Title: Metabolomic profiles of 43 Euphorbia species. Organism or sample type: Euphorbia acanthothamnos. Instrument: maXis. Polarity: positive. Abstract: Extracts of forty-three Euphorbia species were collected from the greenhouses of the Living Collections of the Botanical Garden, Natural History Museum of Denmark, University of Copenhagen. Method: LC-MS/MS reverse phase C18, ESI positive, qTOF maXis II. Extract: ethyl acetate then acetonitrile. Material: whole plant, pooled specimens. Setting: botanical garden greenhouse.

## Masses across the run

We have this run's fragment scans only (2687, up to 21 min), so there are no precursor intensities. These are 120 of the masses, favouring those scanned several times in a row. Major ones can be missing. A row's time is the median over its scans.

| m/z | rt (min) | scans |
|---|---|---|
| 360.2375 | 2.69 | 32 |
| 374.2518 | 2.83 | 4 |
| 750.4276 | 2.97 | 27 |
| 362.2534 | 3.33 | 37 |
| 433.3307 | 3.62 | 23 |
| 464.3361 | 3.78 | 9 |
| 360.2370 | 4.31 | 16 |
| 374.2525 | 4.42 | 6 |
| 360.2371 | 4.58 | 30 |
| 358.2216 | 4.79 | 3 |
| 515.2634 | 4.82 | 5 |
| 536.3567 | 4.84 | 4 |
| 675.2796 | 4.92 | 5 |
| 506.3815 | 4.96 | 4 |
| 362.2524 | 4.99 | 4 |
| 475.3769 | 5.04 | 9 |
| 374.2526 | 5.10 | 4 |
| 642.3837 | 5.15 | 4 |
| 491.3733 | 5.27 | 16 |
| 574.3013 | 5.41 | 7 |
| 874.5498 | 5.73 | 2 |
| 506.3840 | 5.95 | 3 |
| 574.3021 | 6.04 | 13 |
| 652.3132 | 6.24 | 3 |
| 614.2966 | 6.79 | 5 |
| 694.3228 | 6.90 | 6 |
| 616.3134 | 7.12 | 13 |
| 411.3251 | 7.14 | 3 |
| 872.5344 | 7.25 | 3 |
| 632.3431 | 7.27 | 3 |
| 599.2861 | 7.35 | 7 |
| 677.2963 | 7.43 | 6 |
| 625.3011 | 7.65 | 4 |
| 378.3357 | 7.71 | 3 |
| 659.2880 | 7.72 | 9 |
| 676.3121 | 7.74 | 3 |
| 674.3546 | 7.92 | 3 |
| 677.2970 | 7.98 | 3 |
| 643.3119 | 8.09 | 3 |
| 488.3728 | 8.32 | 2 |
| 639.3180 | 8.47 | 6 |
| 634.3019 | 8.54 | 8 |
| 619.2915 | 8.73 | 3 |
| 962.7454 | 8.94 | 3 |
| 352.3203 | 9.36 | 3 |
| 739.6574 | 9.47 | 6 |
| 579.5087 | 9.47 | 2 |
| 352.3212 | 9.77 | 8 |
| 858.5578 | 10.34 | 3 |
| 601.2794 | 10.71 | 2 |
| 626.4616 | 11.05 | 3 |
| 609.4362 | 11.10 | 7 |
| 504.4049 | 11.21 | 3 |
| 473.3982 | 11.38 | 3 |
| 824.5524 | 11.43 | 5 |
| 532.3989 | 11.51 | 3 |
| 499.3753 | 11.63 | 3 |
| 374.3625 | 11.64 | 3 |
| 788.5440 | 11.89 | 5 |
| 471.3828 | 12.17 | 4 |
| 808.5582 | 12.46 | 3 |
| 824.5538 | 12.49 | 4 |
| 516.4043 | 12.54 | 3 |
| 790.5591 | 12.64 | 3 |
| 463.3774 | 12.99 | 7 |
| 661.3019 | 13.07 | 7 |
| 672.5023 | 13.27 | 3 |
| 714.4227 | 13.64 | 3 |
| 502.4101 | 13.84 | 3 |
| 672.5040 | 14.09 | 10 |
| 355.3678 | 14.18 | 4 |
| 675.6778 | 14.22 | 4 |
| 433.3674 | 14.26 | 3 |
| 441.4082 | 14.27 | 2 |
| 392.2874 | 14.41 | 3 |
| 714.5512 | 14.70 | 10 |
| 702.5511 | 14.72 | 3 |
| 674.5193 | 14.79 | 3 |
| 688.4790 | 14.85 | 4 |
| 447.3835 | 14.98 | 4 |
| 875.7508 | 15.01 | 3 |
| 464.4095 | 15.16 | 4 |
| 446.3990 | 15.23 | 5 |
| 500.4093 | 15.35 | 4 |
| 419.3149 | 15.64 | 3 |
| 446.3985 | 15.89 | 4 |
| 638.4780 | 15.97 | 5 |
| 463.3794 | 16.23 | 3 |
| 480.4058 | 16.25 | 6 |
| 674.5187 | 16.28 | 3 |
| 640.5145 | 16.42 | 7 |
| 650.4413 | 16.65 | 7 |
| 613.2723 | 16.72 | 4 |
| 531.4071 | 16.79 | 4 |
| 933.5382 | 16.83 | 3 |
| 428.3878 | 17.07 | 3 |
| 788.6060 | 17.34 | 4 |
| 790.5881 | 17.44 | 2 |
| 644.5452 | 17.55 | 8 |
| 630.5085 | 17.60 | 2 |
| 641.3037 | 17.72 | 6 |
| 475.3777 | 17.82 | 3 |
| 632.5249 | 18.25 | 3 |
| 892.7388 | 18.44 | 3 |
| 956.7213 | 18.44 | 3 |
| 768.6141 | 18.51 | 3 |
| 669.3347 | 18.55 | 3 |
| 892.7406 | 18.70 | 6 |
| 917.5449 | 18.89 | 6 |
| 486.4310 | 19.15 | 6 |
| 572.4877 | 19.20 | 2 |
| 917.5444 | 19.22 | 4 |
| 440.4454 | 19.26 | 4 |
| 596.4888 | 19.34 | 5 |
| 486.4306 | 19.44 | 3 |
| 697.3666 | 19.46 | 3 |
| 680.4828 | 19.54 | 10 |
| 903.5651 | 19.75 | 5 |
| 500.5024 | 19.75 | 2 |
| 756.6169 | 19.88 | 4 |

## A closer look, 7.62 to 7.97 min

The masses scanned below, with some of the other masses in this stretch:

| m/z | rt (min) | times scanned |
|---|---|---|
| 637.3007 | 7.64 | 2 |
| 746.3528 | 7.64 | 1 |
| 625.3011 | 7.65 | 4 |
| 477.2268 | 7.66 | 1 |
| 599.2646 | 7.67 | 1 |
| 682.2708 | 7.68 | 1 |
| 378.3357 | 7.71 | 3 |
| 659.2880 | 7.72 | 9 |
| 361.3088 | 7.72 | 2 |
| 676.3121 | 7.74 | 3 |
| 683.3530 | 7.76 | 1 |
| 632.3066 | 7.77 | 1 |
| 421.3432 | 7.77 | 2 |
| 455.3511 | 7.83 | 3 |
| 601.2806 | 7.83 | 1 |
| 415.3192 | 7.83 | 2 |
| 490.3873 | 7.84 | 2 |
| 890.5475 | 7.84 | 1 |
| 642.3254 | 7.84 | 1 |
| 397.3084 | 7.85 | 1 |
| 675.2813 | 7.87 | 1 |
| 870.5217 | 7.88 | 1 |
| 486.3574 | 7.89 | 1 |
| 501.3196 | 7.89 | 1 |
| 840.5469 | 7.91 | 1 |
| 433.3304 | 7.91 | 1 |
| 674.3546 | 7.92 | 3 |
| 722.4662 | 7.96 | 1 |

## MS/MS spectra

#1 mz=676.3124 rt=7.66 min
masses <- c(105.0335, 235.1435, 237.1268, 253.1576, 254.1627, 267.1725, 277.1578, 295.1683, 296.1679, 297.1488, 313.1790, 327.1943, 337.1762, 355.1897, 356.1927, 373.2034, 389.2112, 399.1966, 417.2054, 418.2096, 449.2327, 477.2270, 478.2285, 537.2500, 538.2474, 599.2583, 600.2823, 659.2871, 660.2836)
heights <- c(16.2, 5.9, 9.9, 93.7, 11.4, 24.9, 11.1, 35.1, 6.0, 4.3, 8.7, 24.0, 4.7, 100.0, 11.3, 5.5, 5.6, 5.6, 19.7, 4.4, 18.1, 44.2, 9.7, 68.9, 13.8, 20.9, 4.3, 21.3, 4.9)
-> Best ion formula, uncertain: C38H46NO10+. Estimated probability 0.53.
Assigned peaks: 599.2583 C36H39O8+; 537.2500 C34H35NO5+•; 477.2270 C32H31NO3+•; 449.2327 C31H31NO2+•; 417.2054 C30H27NO+•; 373.2034 C15H33O10+; 355.1897 C22H27O4+; 337.1762 C22H25O3+; 327.1943 C21H27O3+; 313.1790 C20H25O3+; 296.1679 C12H26NO7+; 295.1683 C20H23O2+; 277.1578 C20H21O+; 267.1725 C19H23O+; 253.1576 C18H21O+; 237.1268 C17H17O+; 105.0335 C7H5O+

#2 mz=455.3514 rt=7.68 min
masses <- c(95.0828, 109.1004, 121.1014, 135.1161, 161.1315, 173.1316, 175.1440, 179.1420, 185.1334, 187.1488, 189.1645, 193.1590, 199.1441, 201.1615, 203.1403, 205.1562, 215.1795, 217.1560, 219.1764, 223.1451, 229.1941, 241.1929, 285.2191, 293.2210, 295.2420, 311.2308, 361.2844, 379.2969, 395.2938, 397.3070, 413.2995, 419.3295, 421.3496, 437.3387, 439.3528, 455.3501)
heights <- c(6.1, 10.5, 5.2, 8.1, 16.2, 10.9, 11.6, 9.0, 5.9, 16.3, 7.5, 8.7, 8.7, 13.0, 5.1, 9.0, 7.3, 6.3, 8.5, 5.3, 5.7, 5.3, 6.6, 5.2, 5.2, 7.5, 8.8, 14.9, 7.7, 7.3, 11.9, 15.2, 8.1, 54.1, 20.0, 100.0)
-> Ion formula C30H47O3+; adduct and structure open.

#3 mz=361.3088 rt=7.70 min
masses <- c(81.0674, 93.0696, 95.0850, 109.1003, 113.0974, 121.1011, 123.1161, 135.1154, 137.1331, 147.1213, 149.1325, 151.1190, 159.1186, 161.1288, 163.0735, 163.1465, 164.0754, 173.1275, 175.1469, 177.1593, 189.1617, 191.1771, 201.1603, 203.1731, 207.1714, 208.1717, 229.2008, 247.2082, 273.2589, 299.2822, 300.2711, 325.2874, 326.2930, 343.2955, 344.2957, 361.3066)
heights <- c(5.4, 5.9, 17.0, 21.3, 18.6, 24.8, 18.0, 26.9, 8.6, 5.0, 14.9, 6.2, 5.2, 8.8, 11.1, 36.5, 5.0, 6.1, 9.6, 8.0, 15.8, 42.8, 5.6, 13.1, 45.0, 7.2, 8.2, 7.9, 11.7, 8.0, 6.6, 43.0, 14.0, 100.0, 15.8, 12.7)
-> Ion formula C24H41O2+; adduct and structure open. Another ion of the same compound would help confirm this.

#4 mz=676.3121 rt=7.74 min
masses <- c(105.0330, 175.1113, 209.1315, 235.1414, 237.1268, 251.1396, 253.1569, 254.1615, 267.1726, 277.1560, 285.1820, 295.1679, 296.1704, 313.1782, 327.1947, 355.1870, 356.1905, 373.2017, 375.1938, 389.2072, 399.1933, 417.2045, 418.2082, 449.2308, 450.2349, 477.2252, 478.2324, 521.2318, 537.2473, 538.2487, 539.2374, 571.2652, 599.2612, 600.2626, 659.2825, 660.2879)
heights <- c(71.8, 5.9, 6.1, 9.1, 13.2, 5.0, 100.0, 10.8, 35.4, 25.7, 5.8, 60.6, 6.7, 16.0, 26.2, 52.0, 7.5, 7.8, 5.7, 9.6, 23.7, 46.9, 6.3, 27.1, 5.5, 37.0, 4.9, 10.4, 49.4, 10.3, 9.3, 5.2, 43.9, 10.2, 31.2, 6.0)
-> Best ion formula, uncertain: C38H46NO10+. Estimated probability 0.53.
Assigned peaks: 659.2825 C38H43O10+; 599.2612 C36H39O8+; 571.2652 C35H39O7+; 539.2374 C34H35O6+; 477.2252 C29H33O6+; 449.2308 C28H33O5+; 417.2045 C27H29O4+; 399.1933 C27H27O3+; 389.2072 C26H29O3+; 375.1938 C25H27O3+; 355.1870 C22H27O4+; 327.1947 C21H27O3+; 313.1782 C20H25O3+; 295.1679 C20H23O2+; 285.1820 C19H25O2+; 277.1560 C20H21O+; 267.1726 C19H23O+; 253.1569 C18H21O+; 237.1268 C17H17O+; 209.1315 C16H17+; 175.1113 C12H15O+; 105.0330 C7H5O+

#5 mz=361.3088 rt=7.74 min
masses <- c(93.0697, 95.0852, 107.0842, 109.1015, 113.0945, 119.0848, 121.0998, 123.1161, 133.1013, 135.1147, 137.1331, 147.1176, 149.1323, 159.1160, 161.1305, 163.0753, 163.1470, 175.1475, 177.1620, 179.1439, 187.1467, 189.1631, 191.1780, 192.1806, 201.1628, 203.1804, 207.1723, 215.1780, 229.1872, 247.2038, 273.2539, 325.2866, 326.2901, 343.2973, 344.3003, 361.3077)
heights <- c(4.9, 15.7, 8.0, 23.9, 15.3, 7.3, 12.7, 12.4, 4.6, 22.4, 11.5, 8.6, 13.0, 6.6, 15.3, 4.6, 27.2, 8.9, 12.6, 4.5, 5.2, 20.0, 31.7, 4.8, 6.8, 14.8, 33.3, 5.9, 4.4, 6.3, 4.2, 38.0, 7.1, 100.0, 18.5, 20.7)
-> Ion formula C24H41O2+; adduct and structure open. Estimated probability 1.00.
Assigned peaks: 361.3077 precursor; 343.2973 C24H39O+; 325.2866 C24H37+; 247.2038 C17H27O+; 215.1780 C16H23+; 207.1723 C14H23O+; 201.1628 C15H21+; 191.1780 C14H23+; 189.1631 C14H21+; 187.1467 C14H19+; 177.1620 C13H21+; 175.1475 C13H19+; 163.1470 C12H19+; 163.0753 C10H11O2+; 159.1160 C12H15+; 149.1323 C11H17+; 133.1013 C10H13+; 123.1161 C9H15+; 119.0848 C9H11+; 113.0945 C7H13O+; 109.1015 C8H13+; 107.0842 C8H11+; 95.0852 C7H11+; 93.0697 C7H9+

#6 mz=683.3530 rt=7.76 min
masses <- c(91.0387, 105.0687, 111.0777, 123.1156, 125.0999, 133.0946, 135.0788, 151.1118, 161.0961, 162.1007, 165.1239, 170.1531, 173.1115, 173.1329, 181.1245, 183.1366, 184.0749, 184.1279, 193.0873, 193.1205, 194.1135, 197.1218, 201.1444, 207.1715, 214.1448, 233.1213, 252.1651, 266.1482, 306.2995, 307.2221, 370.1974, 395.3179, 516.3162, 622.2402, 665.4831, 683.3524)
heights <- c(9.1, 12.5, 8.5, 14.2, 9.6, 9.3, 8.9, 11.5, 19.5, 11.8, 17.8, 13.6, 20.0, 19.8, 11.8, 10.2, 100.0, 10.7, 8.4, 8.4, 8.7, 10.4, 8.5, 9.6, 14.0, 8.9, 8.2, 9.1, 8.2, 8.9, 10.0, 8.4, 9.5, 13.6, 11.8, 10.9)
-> Fragments with one fitting formula: 170.1531 C10H20NO+, 123.1156 C9H15+, 105.0687 C8H9+, 91.0387 C3H7O3+. Formula: undetermined. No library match.

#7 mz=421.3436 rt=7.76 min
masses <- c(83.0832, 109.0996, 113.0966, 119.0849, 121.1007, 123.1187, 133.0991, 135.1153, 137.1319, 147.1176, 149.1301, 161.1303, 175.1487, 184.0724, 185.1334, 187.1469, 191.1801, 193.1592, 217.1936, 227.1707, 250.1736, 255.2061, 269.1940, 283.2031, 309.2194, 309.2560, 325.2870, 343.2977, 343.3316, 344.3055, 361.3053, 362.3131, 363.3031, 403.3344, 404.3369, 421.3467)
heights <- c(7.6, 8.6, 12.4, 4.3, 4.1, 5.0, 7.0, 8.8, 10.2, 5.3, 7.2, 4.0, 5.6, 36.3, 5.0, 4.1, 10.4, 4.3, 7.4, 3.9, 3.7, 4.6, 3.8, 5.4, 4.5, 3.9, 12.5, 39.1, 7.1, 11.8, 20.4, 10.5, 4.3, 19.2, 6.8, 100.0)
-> Fragments with one fitting formula: 137.1319 C10H17+, 135.1153 C10H15+, 119.0849 C9H11+. Formula: undetermined. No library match.

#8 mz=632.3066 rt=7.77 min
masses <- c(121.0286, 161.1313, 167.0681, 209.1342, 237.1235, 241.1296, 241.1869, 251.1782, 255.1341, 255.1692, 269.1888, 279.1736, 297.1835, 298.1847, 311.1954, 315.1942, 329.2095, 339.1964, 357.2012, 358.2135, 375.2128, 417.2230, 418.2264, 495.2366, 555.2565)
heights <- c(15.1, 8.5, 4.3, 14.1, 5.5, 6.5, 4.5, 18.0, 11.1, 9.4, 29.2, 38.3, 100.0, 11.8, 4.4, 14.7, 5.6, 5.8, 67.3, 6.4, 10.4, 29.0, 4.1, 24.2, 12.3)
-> Best ion formula, uncertain: C33H46NO11+. Estimated probability 0.81. Class: Prenol lipids.
Assigned peaks: 555.2565 C31H39O9+; 417.2230 C24H33O6+; 375.2128 C22H31O5+; 358.2135 C25H28NO+; 329.2095 C21H29O3+; 315.1942 C20H27O3+; 297.1835 C20H25O2+; 279.1736 C20H23O+; 269.1888 C19H25O+; 251.1782 C19H23+

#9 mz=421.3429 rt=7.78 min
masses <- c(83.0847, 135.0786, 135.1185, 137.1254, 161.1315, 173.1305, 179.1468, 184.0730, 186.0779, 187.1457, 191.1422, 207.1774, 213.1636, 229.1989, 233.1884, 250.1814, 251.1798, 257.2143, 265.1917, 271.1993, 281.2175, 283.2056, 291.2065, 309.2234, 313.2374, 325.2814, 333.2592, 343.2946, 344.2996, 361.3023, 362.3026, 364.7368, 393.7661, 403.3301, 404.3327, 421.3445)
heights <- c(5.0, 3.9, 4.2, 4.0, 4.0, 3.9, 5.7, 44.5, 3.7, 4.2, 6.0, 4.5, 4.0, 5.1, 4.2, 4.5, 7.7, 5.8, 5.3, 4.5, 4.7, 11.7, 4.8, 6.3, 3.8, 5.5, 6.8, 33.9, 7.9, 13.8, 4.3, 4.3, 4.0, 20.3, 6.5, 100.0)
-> Neutral losses: H2O to 403.3301, C6H6 to 343.2946. Fragments with one fitting formula: 83.0847 C6H11+. Formula: undetermined. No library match.

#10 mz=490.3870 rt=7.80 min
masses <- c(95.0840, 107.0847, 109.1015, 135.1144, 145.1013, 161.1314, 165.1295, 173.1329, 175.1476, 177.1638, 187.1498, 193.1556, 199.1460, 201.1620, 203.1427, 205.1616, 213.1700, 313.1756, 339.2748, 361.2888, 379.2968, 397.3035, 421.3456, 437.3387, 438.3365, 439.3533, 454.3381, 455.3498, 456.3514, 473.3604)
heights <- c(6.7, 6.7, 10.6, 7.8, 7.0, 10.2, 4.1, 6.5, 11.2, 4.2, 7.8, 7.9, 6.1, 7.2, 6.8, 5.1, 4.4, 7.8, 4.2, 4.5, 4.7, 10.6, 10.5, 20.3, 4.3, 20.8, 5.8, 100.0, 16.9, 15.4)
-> Likely formula C30H48O4 ([M+NH4]+, ion C30H52NO4+). Estimated probability 0.98.
Assigned peaks: 473.3604 C30H49O4+; 455.3498 C30H47O3+; 437.3387 C30H45O2+; 379.2968 C27H39O+; 203.1427 C14H19O+; 201.1620 C15H21+; 199.1460 C15H19+; 175.1476 C13H19+; 107.0847 C8H11+; 95.0840 C7H11+

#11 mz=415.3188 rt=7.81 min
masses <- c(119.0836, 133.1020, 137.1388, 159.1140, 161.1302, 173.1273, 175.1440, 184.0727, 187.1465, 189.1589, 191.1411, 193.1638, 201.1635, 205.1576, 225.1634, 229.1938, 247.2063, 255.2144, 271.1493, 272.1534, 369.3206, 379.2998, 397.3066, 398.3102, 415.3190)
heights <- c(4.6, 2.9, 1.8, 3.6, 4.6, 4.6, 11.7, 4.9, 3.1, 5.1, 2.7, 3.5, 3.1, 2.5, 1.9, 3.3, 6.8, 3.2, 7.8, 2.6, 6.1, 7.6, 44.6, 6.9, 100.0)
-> Ion formula C27H43O3+; adduct and structure open. This scan alone may not settle the call.

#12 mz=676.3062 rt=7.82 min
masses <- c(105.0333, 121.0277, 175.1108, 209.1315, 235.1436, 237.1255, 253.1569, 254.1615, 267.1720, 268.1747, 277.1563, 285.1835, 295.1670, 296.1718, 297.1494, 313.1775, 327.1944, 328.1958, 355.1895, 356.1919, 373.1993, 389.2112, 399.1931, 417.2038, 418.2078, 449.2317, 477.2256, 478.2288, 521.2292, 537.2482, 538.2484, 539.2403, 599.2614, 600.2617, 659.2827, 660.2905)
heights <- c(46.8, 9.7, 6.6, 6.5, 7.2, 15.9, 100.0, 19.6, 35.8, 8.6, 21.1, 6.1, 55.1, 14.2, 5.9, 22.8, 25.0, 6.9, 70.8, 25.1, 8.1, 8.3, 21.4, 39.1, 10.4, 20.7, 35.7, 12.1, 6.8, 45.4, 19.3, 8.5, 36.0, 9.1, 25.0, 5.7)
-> Formula candidates: C36H47NNaO10+, score 0.14. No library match.

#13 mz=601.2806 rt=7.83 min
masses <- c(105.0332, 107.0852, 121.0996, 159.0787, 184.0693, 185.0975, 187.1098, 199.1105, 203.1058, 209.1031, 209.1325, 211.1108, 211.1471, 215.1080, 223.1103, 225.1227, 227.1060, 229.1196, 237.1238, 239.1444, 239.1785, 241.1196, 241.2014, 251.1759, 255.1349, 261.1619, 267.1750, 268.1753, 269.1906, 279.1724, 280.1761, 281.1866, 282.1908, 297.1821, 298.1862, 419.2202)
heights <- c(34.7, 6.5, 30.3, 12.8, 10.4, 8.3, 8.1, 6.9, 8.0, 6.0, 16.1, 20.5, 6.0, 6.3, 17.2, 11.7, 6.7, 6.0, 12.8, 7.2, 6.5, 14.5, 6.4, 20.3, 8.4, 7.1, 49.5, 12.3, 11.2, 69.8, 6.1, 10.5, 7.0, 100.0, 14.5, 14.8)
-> Fragments with one fitting formula: 107.0852 C8H11+. Formula: undetermined. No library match.

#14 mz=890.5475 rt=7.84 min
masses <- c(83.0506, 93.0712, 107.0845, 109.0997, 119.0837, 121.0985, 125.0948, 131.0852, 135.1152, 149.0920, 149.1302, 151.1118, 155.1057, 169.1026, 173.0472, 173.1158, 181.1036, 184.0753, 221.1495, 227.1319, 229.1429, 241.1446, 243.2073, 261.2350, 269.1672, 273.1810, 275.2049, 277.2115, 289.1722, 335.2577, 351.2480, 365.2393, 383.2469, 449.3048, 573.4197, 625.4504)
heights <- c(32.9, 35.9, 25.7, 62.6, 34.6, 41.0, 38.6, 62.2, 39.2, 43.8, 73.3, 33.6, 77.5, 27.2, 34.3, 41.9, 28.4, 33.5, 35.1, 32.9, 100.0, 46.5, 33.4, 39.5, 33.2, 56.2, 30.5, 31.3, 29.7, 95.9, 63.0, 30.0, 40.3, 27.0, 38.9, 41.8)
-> Fragments with one fitting formula: 155.1057 C9H15O2+, 135.1152 C10H15+, 131.0852 C10H11+, 107.0845 C8H11+. Formula: undetermined. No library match.

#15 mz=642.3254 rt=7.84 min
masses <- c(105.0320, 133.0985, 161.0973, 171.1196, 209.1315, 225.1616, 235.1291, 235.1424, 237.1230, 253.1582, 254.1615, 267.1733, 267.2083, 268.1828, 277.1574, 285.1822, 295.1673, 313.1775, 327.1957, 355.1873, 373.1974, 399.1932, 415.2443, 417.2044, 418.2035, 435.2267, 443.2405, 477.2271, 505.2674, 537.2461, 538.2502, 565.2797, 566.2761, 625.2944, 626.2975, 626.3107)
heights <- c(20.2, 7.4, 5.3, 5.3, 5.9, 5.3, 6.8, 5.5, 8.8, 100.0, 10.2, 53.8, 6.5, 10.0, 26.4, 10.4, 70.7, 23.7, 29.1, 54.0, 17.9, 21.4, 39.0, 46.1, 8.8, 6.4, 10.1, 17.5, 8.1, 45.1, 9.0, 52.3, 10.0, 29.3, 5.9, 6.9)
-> Best ion formula, uncertain: C35H48NO10+. Estimated probability 0.84.
Assigned peaks: 625.2944 C35H45O10+; 537.2461 C31H37O8+; 477.2271 C32H31NO3+•; 443.2405 C26H35O6+; 418.2035 C19H32NO9+; 417.2044 C27H29O4+; 415.2443 C25H35O5+; 373.1974 C22H29O5+; 355.1873 C22H27O4+; 327.1957 C24H25N+•; 313.1775 C20H25O3+; 295.1673 C20H23O2+; 285.1822 C19H25O2+; 277.1574 C20H21O+; 267.2083 C20H27+; 267.1733 C19H23O+; 253.1582 C18H21O+; 225.1616 C17H21+; 209.1315 C16H17+; 105.0320 C7H5O+

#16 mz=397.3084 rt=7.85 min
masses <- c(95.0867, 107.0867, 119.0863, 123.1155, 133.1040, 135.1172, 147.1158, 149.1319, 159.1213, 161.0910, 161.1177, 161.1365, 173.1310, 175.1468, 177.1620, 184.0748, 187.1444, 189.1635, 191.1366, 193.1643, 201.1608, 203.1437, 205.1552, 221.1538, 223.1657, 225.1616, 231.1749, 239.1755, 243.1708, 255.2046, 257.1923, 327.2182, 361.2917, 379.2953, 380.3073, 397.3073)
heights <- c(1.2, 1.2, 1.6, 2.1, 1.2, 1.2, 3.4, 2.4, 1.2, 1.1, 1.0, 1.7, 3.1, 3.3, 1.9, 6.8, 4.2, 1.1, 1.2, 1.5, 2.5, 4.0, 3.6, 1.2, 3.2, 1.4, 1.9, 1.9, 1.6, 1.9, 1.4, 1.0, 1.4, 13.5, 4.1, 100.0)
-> Neutral losses: H2O to 379.2953. Fragments with one fitting formula: 173.1310 C13H17+, 161.0910 C6H13N2O3+, 149.1319 C11H17+, 147.1158 C11H15+, 123.1155 C9H15+. Formula: undetermined. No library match.

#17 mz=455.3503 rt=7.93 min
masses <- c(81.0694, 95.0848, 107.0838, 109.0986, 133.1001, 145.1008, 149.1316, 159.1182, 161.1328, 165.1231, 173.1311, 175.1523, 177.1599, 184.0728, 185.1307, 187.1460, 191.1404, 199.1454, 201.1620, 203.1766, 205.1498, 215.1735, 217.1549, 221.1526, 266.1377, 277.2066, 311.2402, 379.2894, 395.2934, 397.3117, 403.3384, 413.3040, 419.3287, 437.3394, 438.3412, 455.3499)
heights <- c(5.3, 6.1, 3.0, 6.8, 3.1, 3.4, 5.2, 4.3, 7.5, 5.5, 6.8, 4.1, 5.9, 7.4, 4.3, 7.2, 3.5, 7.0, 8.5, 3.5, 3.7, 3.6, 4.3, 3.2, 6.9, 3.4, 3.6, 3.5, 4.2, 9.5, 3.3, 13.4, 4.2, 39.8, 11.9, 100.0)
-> Ion formula C30H47O3+; adduct and structure open. Estimated probability 0.99.
Assigned peaks: 455.3499 precursor; 437.3394 C30H45O2+; 419.3287 C30H43O+; 413.3040 C27H41O3+; 395.2934 C27H39O2+; 221.1526 C14H21O2+; 201.1620 C15H21+; 187.1460 C14H19+; 185.1307 C14H17+; 173.1311 C13H17+; 149.1316 C11H17+; 145.1008 C11H13+; 133.1001 C10H13+; 95.0848 C7H11+; 81.0694 C6H9+

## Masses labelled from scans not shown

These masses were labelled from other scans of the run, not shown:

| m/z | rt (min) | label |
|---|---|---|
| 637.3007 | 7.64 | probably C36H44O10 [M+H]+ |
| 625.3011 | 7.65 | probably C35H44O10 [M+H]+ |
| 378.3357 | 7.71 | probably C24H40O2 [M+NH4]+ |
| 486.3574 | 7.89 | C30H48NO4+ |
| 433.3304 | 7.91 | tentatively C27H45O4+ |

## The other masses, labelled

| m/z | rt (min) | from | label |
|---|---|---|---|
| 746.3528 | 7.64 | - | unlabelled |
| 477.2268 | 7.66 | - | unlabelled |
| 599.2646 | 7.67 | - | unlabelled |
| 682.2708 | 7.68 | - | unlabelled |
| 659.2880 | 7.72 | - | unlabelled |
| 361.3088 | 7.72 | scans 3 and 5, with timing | probably [M+H]+ of the molecule that gives 378.3357 (C24H40O2) |
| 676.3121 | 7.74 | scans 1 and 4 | tentatively C38H46NO10+ |
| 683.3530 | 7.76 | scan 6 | unlabelled |
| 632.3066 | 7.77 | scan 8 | tentatively C33H46NO11+ |
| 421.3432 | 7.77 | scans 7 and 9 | unlabelled |
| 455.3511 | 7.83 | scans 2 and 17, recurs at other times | probably C30H47O3+ (perhaps background, or a peak's tail) |
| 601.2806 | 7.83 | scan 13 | unlabelled |
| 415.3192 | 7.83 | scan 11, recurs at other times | probably C27H43O3+ (perhaps background, or a peak's tail) |
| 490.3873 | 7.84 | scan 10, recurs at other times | probably C30H48O4 [M+NH4]+ (perhaps background, or a peak's tail) |
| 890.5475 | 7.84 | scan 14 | unlabelled |
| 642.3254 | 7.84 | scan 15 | tentatively C35H48NO10+ |
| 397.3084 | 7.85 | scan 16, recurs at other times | unlabelled (perhaps background, or a peak's tail) |
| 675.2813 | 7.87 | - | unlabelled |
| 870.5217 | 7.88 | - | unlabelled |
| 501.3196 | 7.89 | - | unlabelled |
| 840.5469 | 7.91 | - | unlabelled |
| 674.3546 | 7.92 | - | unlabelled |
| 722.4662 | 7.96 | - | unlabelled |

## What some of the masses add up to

- At 7.71 min, 2 masses probably come from one molecule, C24H40O2: 378.3357 [M+NH4]+ and 361.3088 [M+H]+.